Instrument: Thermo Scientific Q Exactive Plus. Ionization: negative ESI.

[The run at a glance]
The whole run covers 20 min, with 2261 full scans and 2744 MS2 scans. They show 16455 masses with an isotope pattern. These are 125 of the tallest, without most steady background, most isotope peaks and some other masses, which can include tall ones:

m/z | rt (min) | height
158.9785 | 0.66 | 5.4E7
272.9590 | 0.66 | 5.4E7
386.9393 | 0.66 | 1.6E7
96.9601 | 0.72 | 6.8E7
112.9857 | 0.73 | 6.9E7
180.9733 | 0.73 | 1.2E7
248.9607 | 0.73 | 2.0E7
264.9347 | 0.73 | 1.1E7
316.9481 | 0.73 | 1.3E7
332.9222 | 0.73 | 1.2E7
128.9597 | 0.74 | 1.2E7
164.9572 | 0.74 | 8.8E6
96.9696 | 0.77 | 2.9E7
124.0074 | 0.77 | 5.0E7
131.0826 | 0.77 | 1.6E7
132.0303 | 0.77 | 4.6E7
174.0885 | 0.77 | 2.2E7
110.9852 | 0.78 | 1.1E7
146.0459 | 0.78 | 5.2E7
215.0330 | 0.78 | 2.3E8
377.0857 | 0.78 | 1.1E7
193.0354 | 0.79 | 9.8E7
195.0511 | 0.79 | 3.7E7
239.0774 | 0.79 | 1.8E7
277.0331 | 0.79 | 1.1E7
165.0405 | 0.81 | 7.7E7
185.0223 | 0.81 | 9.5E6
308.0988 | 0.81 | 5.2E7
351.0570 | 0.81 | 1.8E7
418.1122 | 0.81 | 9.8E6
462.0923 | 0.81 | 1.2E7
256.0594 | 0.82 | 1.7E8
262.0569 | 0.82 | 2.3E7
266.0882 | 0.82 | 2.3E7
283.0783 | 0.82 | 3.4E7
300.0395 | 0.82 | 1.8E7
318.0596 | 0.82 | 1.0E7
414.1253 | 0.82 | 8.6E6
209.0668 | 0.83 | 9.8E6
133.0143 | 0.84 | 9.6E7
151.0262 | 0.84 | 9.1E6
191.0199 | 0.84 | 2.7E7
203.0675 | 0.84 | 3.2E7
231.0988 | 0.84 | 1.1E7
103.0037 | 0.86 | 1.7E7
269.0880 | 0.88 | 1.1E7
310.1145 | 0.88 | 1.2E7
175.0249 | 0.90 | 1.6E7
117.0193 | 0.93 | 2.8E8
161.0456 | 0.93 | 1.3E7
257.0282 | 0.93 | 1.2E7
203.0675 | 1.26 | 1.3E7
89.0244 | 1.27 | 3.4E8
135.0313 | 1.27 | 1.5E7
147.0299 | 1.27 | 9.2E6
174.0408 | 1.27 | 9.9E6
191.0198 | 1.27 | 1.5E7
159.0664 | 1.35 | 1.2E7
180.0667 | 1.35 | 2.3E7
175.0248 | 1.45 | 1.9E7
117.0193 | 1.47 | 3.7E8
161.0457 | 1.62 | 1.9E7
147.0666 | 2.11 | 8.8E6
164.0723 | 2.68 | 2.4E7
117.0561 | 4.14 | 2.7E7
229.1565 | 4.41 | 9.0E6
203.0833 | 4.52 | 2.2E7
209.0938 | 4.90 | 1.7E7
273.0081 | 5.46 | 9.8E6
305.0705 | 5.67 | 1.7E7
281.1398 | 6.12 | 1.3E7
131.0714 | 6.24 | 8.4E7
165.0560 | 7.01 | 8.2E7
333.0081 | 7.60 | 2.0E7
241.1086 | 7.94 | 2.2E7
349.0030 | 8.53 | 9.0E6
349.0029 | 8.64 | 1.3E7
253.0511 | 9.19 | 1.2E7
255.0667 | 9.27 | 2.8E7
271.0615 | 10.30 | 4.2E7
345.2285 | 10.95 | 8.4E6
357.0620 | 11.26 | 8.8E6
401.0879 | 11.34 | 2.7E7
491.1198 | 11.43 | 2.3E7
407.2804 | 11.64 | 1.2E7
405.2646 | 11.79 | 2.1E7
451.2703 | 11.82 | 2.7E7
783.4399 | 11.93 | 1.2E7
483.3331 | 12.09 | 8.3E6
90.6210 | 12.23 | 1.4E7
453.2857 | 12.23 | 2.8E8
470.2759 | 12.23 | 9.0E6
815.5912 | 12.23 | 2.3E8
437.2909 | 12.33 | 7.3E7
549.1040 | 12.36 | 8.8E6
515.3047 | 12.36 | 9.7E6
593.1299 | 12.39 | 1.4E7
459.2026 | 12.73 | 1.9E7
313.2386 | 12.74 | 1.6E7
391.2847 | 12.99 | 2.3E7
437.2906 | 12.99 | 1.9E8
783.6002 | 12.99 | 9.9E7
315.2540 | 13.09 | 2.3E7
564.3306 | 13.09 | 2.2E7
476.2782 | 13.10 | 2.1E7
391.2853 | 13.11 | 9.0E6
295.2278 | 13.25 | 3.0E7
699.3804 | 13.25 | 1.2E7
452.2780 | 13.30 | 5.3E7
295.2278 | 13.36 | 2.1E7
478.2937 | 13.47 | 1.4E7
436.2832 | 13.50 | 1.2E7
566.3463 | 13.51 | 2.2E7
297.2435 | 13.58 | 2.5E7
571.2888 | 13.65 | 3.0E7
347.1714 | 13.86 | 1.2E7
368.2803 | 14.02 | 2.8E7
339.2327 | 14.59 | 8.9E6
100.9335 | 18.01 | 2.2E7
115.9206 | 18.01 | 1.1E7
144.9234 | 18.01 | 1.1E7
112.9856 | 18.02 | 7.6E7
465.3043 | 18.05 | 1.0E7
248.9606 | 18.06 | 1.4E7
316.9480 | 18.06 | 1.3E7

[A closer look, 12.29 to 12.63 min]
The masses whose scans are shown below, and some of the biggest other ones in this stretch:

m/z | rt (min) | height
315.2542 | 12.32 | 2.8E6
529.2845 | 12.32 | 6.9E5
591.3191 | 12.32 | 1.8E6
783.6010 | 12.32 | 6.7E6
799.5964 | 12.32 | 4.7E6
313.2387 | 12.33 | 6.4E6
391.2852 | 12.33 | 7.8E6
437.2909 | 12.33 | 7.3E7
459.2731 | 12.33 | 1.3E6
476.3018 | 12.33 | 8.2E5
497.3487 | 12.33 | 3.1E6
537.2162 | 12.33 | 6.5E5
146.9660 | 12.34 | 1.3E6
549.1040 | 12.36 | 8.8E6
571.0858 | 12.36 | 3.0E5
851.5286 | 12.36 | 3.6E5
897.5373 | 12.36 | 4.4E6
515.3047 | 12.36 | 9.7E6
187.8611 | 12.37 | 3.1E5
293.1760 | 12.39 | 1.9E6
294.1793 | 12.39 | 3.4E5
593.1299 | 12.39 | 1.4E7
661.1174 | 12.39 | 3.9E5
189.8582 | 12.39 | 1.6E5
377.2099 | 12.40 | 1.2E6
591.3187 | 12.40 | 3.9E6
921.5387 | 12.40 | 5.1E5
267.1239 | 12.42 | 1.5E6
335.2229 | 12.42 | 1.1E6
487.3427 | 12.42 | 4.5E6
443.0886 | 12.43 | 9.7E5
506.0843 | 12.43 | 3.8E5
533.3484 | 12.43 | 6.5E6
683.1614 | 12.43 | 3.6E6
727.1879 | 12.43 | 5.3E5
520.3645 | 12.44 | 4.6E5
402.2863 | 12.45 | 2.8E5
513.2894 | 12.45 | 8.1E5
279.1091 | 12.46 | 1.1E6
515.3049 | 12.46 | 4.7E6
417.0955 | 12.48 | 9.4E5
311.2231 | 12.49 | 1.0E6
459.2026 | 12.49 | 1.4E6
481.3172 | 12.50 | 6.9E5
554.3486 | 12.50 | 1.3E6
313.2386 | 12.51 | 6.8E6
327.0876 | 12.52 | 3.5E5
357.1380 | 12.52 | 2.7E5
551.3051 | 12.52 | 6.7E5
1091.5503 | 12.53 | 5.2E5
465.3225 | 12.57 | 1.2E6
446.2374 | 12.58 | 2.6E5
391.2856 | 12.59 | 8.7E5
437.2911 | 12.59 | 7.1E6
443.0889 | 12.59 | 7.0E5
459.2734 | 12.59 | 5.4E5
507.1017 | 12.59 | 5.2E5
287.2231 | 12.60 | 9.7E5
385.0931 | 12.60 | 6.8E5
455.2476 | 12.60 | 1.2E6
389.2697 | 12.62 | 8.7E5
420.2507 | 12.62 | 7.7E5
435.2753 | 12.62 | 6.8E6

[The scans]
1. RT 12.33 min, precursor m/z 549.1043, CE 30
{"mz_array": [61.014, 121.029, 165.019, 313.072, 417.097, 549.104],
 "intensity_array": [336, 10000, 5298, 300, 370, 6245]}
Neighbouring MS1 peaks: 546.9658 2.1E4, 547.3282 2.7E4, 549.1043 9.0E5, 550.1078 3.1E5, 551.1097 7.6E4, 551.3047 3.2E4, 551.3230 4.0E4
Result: Tentatively O=C(O)c1ccc(C(=O)OCCOC(=O)c2ccc(C(=O)OCCOC(=O)c3ccc(C(=O)O)cc3)cc2)cc1 or a related isomer (C28H22O12, [M-H]-). Confidence 0.50.
Structure candidates for C28H22O12 [M-H]-, most likely first: O=C(O)c1ccc(C(=O)OCCOC(=O)c2ccc(C(=O)OCCOC(=O)c3ccc(C(=O)O)cc3)cc2)cc1 (0.38) | none of these (0.62)
Peak assignments: 549.104 = C28H21O12- precursor | 165.019 = C8H5O4- | 121.029 = C7H5O2-

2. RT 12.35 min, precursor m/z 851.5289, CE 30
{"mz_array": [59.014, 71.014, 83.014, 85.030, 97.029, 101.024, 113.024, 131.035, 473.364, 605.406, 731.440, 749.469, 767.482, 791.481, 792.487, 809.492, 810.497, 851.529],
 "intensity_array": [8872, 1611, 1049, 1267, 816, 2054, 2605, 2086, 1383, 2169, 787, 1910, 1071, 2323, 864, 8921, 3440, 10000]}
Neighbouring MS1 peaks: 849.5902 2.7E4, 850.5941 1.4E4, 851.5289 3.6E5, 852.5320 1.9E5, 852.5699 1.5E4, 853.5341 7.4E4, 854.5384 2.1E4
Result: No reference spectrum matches. No confident formula.

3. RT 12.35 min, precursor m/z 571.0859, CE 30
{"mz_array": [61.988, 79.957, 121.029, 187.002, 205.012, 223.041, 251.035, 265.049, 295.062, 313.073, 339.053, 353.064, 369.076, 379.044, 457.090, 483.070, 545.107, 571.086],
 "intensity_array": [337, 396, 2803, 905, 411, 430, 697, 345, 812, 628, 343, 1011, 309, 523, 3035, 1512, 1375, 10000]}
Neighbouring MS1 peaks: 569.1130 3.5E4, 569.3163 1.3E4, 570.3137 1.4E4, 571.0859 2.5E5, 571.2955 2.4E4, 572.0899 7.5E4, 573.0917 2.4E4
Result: Appears at about the same time as scan 1, and together they fit one molecule, C28H22O12, as [M-H]- there and [M+Na-2H]- here. The ion is then C28H20NaO12-.
Peak assignments: 571.086 = C28H20NaO12- precursor | 457.090 = C24H18NaO8- | 379.044 = C18H12NaO8- | 353.064 = C17H14NaO7- | 313.073 = C17H13O6- | 295.062 = C17H11O5- | 205.012 = C8H6NaO5- | 121.029 = C7H5O2-

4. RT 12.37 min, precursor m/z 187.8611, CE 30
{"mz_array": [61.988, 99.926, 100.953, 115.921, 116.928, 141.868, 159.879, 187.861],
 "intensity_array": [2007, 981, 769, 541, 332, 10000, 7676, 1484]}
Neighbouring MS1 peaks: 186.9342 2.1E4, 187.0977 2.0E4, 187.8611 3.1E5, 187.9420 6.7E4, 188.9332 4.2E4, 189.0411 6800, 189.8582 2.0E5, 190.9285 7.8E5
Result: Reads as inorganic or metal-containing ion. Confidence 0.80.

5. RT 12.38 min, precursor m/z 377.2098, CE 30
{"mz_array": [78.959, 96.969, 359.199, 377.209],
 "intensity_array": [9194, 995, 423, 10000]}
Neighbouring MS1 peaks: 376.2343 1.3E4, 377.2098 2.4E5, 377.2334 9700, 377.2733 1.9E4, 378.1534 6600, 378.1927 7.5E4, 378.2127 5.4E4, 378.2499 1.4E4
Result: Ion C18H34O6P-, likely [M-H]- of C18H35O6P; structure open. Confidence 0.99.
Structure candidates for C18H35O6P [M-H]-, most likely first: phosphono (Z,12R)-12-hydroxyoctadec-9-enoate, CCCCCCC(O)CC=CCCCCCCCC(=O)OP(=O)(O)O (0.13) | 12-phosphonooxy-(9E)-octadecenoate, CCCCCCC(CC=CCCCCCCCC(=O)O)OP(=O)(O)O (0.08) | phosphono (Z)-octadec-9-eneperoxoate, CCCCCCCCC=CCCCCCCCC(=O)OOP(=O)(O)O (0.04) | O=C(O)CCCCCCCC=CCCCCCCCCOP(=O)(O)O (in silico) (0.03) | none of these (0.72)
Peak assignments: 377.209 = C18H34O6P- precursor | 359.199 = C18H32O5P- | 96.969 = H2O4P- | 78.959 = O3P-

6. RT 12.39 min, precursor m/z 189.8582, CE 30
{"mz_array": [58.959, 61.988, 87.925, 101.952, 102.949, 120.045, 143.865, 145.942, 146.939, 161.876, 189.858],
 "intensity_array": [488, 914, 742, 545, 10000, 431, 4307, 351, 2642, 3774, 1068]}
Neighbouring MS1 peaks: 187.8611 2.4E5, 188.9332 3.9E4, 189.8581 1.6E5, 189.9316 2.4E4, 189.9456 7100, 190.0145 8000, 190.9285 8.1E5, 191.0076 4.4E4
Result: Reads as inorganic or metal-containing ion. Confidence 0.80.

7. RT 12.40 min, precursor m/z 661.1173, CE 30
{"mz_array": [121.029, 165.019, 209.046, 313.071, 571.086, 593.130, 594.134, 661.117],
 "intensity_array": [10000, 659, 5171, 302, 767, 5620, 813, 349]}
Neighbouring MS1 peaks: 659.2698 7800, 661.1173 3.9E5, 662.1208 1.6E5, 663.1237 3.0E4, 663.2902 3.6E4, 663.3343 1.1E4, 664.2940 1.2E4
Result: Tentative composition C31H26NaO15-. This ion alone may not settle the call. Confidence 0.52.
Peak assignments: 661.117 = C31H26NaO15- precursor | 209.046 = C10H9O5- | 165.019 = C8H5O4- | 121.029 = C7H5O2-

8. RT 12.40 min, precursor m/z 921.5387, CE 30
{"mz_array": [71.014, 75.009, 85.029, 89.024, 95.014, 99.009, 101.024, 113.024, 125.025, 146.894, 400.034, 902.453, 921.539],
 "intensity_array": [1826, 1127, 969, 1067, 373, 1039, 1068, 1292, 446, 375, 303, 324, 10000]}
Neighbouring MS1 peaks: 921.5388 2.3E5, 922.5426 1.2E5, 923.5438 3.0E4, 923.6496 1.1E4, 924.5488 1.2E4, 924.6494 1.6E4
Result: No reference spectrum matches. No confident formula.

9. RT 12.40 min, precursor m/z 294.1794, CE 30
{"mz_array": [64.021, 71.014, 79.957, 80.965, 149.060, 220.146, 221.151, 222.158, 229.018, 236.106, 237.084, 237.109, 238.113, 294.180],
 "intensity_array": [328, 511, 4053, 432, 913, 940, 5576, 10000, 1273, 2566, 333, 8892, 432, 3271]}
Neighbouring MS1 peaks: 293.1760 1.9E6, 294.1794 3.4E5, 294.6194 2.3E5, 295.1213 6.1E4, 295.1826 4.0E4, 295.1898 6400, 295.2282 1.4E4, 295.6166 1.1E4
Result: Ion formula C17H25O4-; adduct and structure open. The selected precursor is its M+1 isotope peak.

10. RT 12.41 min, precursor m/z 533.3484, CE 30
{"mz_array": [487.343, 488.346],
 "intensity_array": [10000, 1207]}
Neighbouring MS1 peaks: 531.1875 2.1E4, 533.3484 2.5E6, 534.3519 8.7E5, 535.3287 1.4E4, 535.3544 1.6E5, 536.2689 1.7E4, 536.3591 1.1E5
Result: Ion formula C31H49O7-; adduct and structure open. Confidence 0.93. Class: Prenol lipids.
Peak assignments: 487.343 = C30H47O5-

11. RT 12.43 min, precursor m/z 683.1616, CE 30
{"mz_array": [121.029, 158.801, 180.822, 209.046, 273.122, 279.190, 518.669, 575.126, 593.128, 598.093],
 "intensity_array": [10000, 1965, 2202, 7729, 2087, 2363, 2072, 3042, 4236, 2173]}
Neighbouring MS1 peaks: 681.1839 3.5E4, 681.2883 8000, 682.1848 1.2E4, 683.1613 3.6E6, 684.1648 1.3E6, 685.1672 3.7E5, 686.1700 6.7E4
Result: Tentative composition C33H31O16-. Confidence 0.70.
Structure candidates for C32H30O14 [M+HCOO]-, most likely first: O=C(OCCO)c1ccc(C(=O)OCCOC(=O)c2ccc(C(=O)OCCOC(=O)c3ccc(C(=O)OCCO)cc3)cc2)cc1 (0.29) | none of these (0.71)
Peak assignments: 593.128 = C30H25O13- | 209.046 = C10H9O5- | 121.029 = C7H5O2-

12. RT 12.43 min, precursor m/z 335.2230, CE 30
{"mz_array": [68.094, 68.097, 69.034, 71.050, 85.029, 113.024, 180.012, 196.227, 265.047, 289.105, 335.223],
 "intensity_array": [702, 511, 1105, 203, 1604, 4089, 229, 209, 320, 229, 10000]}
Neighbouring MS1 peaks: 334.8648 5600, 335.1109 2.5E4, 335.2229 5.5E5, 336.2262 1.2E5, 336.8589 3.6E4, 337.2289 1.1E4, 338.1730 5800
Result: Ion C20H31O4-, likely [M-H]- of C20H32O4; structure open. Confidence 0.95.
Structure candidates for C20H32O4 [M-H]-, most likely first: CC(C)=CCCC(C)=CCCC(C)=CCOC(=O)CCCC(=O)O (0.12) | none of these (0.88)
Peak assignments: 335.223 = C20H31O4- precursor | 113.024 = C5H5O3- | 85.029 = C4H5O2- | 71.050 = C4H7O- | 69.034 = C4H5O-

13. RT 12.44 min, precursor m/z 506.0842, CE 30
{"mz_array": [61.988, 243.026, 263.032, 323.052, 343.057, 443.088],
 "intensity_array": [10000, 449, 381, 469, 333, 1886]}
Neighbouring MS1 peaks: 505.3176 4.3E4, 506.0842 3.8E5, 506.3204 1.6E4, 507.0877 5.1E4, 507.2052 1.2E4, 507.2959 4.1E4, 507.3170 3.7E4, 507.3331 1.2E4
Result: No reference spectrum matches. Tentative formulas, best first: C14H25N3O13PS- 0.11.

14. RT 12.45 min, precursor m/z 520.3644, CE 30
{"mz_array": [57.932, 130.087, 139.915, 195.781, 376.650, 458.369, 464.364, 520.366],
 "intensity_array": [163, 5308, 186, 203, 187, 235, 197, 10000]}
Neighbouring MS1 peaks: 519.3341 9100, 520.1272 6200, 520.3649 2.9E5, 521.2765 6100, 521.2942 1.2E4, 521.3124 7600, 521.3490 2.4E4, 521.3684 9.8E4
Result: Tentative composition C30H50NO6-. This scan alone may not settle the call. Confidence 0.79.
Structure candidates for C30H51NO6 [M-H]-, most likely first: Leucocholic acid, CC(C)CC(NC(=O)CCC(C)C1CCC2C3C(O)CC4CC(O)CCC4(C)C3CC(O)C12C)C(=O)O (0.06) | CC(CCC(=O)NCCCCCC(=O)O)C1CCC2C3C(O)CC4CC(O)CCC4(C)C3CC(O)C12C (0.05) | CCC(C)C(NC(=O)CCC(C)C1CCC2C3CC(O)C4CC(O)CCC4(C)C3CC(O)C12C)C(=O)O (0.04) | Ile-CA, CCC(C)C(NC(=O)CCC(C)C1CCC2C3C(O)CC4CC(O)CCC4(C)C3CC(O)C12C)C(=O)O (0.04) | none of these (0.81)
Peak assignments: 520.366 = C30H50NO6- precursor | 130.087 = C6H12NO2-

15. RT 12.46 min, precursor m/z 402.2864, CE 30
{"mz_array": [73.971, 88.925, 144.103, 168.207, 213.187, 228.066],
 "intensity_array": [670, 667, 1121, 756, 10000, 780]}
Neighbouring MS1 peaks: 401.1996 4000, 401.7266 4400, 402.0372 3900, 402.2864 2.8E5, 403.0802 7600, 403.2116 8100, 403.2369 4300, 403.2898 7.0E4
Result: Ion C21H40NO6-, likely [M+HCOO]- of C20H39NO4; structure open. Confidence 0.74. Class: Fatty Acyls.
Peak assignments: 213.187 = C13H25O2- | 144.103 = C7H14NO2-

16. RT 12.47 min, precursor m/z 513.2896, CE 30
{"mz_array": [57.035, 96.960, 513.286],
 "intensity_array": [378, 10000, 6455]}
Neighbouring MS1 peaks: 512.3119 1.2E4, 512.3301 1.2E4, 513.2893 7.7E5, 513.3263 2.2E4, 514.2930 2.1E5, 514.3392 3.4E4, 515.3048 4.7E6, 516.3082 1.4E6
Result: Ion C27H45O7S-, likely [M-H]- of C27H46O7S; structure open. Confidence 0.97. Class: Steroids and steroid derivatives.
Structure candidates for C27H46O7S [M-H]-, most likely first: eurysterol A sulfonic acid, CC(C)CCCC(C)C1CCC2C1(C)CCC1C23CC(O)C2(O)CC(OS(=O)(=O)O)CCC12CO3 (0.09) | CC(C)CCCC(C)C1CCC2C3=CC(OS(=O)(=O)O)C4(O)CC(O)CCC4(C)C3(O)CCC21C (0.09) | CC(C)CC(O)CC(C)C1CCC2C3CC4OC45C(O)C(OS(=O)(=O)O)CCC5(C)C3CCC12C (0.05) | CC(CC=CC(C)C1CCC2C1(C)CCC1C3(C)CCC(O)CC3CC(O)C12O)COS(=O)(=O)O (0.04) | none of these (0.73)
Peak assignments: 513.286 = C27H45O7S- precursor | 96.960 = HO4S-

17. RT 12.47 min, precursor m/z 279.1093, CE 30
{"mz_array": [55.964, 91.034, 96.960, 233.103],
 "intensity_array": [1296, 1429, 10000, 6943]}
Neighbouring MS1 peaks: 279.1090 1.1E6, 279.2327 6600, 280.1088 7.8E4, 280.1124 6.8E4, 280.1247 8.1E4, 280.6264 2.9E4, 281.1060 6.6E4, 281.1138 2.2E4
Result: Ion formula C11H19O8-; adduct and structure open. This scan alone may not settle the call. Some main peaks are unassigned, so the spectrum may be mixed.

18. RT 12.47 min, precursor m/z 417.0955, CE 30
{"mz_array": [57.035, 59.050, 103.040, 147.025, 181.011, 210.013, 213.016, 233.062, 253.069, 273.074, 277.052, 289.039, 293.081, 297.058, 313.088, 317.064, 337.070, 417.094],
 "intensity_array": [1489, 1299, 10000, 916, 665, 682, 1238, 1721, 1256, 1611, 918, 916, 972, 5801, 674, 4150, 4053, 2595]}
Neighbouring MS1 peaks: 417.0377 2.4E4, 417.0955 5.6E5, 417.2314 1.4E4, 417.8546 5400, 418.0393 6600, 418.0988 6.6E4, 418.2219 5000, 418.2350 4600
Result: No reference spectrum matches. No confident formula.

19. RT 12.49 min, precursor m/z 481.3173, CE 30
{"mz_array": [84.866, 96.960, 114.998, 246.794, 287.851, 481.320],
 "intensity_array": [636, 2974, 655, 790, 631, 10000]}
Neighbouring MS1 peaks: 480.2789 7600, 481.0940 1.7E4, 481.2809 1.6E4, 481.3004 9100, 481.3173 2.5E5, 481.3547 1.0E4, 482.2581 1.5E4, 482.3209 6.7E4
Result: Ion formula C27H45O7-; adduct and structure open. This scan alone may not settle the call.

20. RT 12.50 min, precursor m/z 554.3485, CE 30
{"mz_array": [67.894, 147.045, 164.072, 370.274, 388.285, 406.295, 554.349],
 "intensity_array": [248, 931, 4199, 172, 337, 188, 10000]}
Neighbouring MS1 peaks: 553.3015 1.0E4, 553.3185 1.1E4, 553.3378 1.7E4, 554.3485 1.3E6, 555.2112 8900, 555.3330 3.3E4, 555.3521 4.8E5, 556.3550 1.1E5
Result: Neutral formula C33H49NO6 ([M-H]-); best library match Phe-CA, SMILES CC(CCC(=O)NC(Cc1ccccc1)C(=O)O)C1CCC2C3C(O)CC4CC(O)CCC4(C)C3CC(O)C12C. Could also be Phe-gMCA (CC(CCC(=O)NC(Cc1ccccc1)C(=O)O)C1CCC2C3C(O)C(O)C4CC(O)CCC4(C)C3CCC12C).
Peak assignments: 554.349 = C33H48NO6- precursor | 406.295 = C24H40NO4- | 388.285 = C24H38NO3- | 370.274 = C24H36NO2- | 164.072 = C9H10NO2- | 147.045 = C9H7O2-

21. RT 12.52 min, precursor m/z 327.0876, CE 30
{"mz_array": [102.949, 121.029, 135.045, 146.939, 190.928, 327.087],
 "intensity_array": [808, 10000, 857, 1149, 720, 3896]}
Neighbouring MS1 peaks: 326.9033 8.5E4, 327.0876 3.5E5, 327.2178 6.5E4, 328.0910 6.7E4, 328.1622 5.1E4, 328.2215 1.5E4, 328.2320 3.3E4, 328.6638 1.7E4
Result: Ion formula C18H15O6-; adduct and structure open. Possibly formed in the source. Confidence 0.98.
Peak assignments: 327.087 = C18H15O6- precursor | 135.045 = C8H7O2- | 121.029 = C7H5O2-

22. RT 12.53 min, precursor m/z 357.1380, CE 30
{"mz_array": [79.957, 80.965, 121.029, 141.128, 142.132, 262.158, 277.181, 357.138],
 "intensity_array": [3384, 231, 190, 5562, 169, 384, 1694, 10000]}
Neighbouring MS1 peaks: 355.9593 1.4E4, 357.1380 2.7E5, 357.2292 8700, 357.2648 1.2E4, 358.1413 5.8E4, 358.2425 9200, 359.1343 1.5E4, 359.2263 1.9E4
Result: Ion C17H25O6S-, likely [M-H]- of C17H26O6S; structure open. Confidence 0.99.
Structure candidates for C17H26O6S [M-H]-, most likely first: CCCCCCCC(=O)CCc1ccc(OS(=O)(=O)O)c(OC)c1 (in silico) (0.20) | none of these (0.80)
Peak assignments: 357.138 = C17H25O6S- precursor | 277.181 = C17H25O3- | 141.128 = C9H17O- | 80.965 = HO3S-

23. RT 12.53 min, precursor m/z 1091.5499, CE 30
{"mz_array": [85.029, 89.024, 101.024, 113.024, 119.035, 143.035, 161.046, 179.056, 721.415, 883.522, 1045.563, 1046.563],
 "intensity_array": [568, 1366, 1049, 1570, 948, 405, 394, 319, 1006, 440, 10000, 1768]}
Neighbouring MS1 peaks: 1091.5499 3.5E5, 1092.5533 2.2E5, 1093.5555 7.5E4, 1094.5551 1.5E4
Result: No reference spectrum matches. No confident formula.

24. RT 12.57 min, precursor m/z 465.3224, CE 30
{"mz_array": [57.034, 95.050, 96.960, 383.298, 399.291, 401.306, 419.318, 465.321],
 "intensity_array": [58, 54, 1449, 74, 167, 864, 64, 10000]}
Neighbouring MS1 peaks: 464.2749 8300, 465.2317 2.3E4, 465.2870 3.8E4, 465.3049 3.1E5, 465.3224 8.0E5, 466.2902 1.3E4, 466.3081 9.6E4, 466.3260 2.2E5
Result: Tentative composition C27H45O6-.

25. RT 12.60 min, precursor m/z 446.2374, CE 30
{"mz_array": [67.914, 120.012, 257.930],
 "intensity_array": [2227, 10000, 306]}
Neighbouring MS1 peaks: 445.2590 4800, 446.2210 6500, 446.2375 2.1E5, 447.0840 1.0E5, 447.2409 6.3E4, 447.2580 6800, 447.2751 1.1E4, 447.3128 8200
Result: Ion C25H36NO4S-, likely [M-H]- of C25H37NO4S; structure open. This scan alone may not settle the call. Confidence 0.91.
Peak assignments: 120.012 = C3H6NO2S-

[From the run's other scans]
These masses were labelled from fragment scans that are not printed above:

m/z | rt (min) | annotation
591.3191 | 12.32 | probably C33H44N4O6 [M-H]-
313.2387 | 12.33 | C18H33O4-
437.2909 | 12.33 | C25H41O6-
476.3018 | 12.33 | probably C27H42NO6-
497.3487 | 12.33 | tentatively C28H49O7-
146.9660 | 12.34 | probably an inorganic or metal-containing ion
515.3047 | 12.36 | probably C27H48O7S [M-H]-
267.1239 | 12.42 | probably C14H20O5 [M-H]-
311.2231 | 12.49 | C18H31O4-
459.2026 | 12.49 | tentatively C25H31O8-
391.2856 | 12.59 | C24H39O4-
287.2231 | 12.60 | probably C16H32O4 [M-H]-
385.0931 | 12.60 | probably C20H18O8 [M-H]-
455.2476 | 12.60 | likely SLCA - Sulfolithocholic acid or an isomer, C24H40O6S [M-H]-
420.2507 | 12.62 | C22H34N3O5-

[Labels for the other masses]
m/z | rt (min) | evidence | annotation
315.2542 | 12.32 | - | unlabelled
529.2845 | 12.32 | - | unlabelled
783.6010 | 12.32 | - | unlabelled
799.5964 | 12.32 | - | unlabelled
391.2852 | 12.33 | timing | probably [M-H]- of the molecule that gives 437.2909 (C24H40O4)
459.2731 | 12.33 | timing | probably [M-H+HCOONa]- of the molecule that gives 437.2909 (C24H40O4)
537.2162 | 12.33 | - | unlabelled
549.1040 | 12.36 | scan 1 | tentatively O=C(O)c1ccc(C(=O)OCCOC(=O)c2ccc(C(=O)OCCOC(=O)c3ccc(C(=O)O)cc3)cc2)cc1 or an isomer, C28H22O12 [M-H]-, usually a lab contaminant
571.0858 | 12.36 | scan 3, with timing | probably [M+Na-2H]- of the molecule that gives 549.1040 (C28H22O12), usually a lab contaminant
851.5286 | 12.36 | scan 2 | unlabelled
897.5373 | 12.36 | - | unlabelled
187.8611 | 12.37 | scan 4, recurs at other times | probably an inorganic or metal-containing ion (perhaps background, or a peak's tail)
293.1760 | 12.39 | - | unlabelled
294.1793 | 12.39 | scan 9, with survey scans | probably an isotope peak of 293.1760
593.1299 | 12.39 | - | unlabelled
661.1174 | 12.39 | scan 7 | tentatively C31H26NaO15-
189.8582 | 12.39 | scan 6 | probably an inorganic or metal-containing ion
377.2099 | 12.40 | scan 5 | probably C18H35O6P [M-H]-
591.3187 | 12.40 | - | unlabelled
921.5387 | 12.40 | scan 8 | unlabelled
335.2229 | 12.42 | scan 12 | probably C20H32O4 [M-H]-
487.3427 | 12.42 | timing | probably an in-source fragment of the molecule that gives 533.3484 (C31H49O7-)
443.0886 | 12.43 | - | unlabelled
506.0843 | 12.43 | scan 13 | unlabelled
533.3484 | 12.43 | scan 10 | C31H49O7-
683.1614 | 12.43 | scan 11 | tentatively C33H31O16-
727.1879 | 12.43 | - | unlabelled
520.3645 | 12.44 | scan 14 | tentatively C30H50NO6-
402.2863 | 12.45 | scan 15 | probably C20H39NO4 [M+HCOO]-
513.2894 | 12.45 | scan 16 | probably C27H46O7S [M-H]-
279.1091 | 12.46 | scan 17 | probably C11H19O8- (the spectrum may be mixed)
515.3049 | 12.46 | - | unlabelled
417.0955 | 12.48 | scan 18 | unlabelled
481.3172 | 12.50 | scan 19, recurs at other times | probably C27H45O7- (perhaps background, or a peak's tail)
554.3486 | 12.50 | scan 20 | putatively Phe-CA or an isomer, C33H49NO6 [M-H]-
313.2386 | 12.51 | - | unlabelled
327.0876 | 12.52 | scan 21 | C18H15O6-
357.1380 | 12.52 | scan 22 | probably C17H26O6S [M-H]-
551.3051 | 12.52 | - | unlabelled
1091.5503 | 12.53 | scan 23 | unlabelled
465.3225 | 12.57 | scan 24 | tentatively C27H45O6-
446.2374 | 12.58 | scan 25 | probably C25H37NO4S [M-H]-
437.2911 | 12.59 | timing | probably [M+HCOO]- of the molecule that gives 391.2856 (C24H40O4)
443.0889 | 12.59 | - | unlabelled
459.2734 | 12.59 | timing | probably [M-H+HCOONa]- of the molecule that gives 391.2856 (C24H40O4)
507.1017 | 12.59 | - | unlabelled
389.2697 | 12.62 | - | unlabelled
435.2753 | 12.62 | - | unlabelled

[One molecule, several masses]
- At 12.33 min, 3 masses probably come from one molecule, C24H40O4: 437.2909 [M+HCOO]-, 391.2852 [M-H]- and 459.2731 [M-H+HCOONa]-.
- At 12.36 min, 2 masses probably come from one molecule, tentatively O=C(O)c1ccc(C(=O)OCCOC(=O)c2ccc(C(=O)OCCOC(=O)c3ccc(C(=O)O)cc3)cc2)cc1 or an isomer (C28H22O12), usually a lab contaminant: 549.1040 [M-H]- and 571.0858 [M+Na-2H]-.
- At 12.59 min, 3 masses probably come from one molecule, C24H40O4: 391.2856 [M-H]-, 437.2911 [M+HCOO]- and 459.2734 [M-H+HCOONa]-.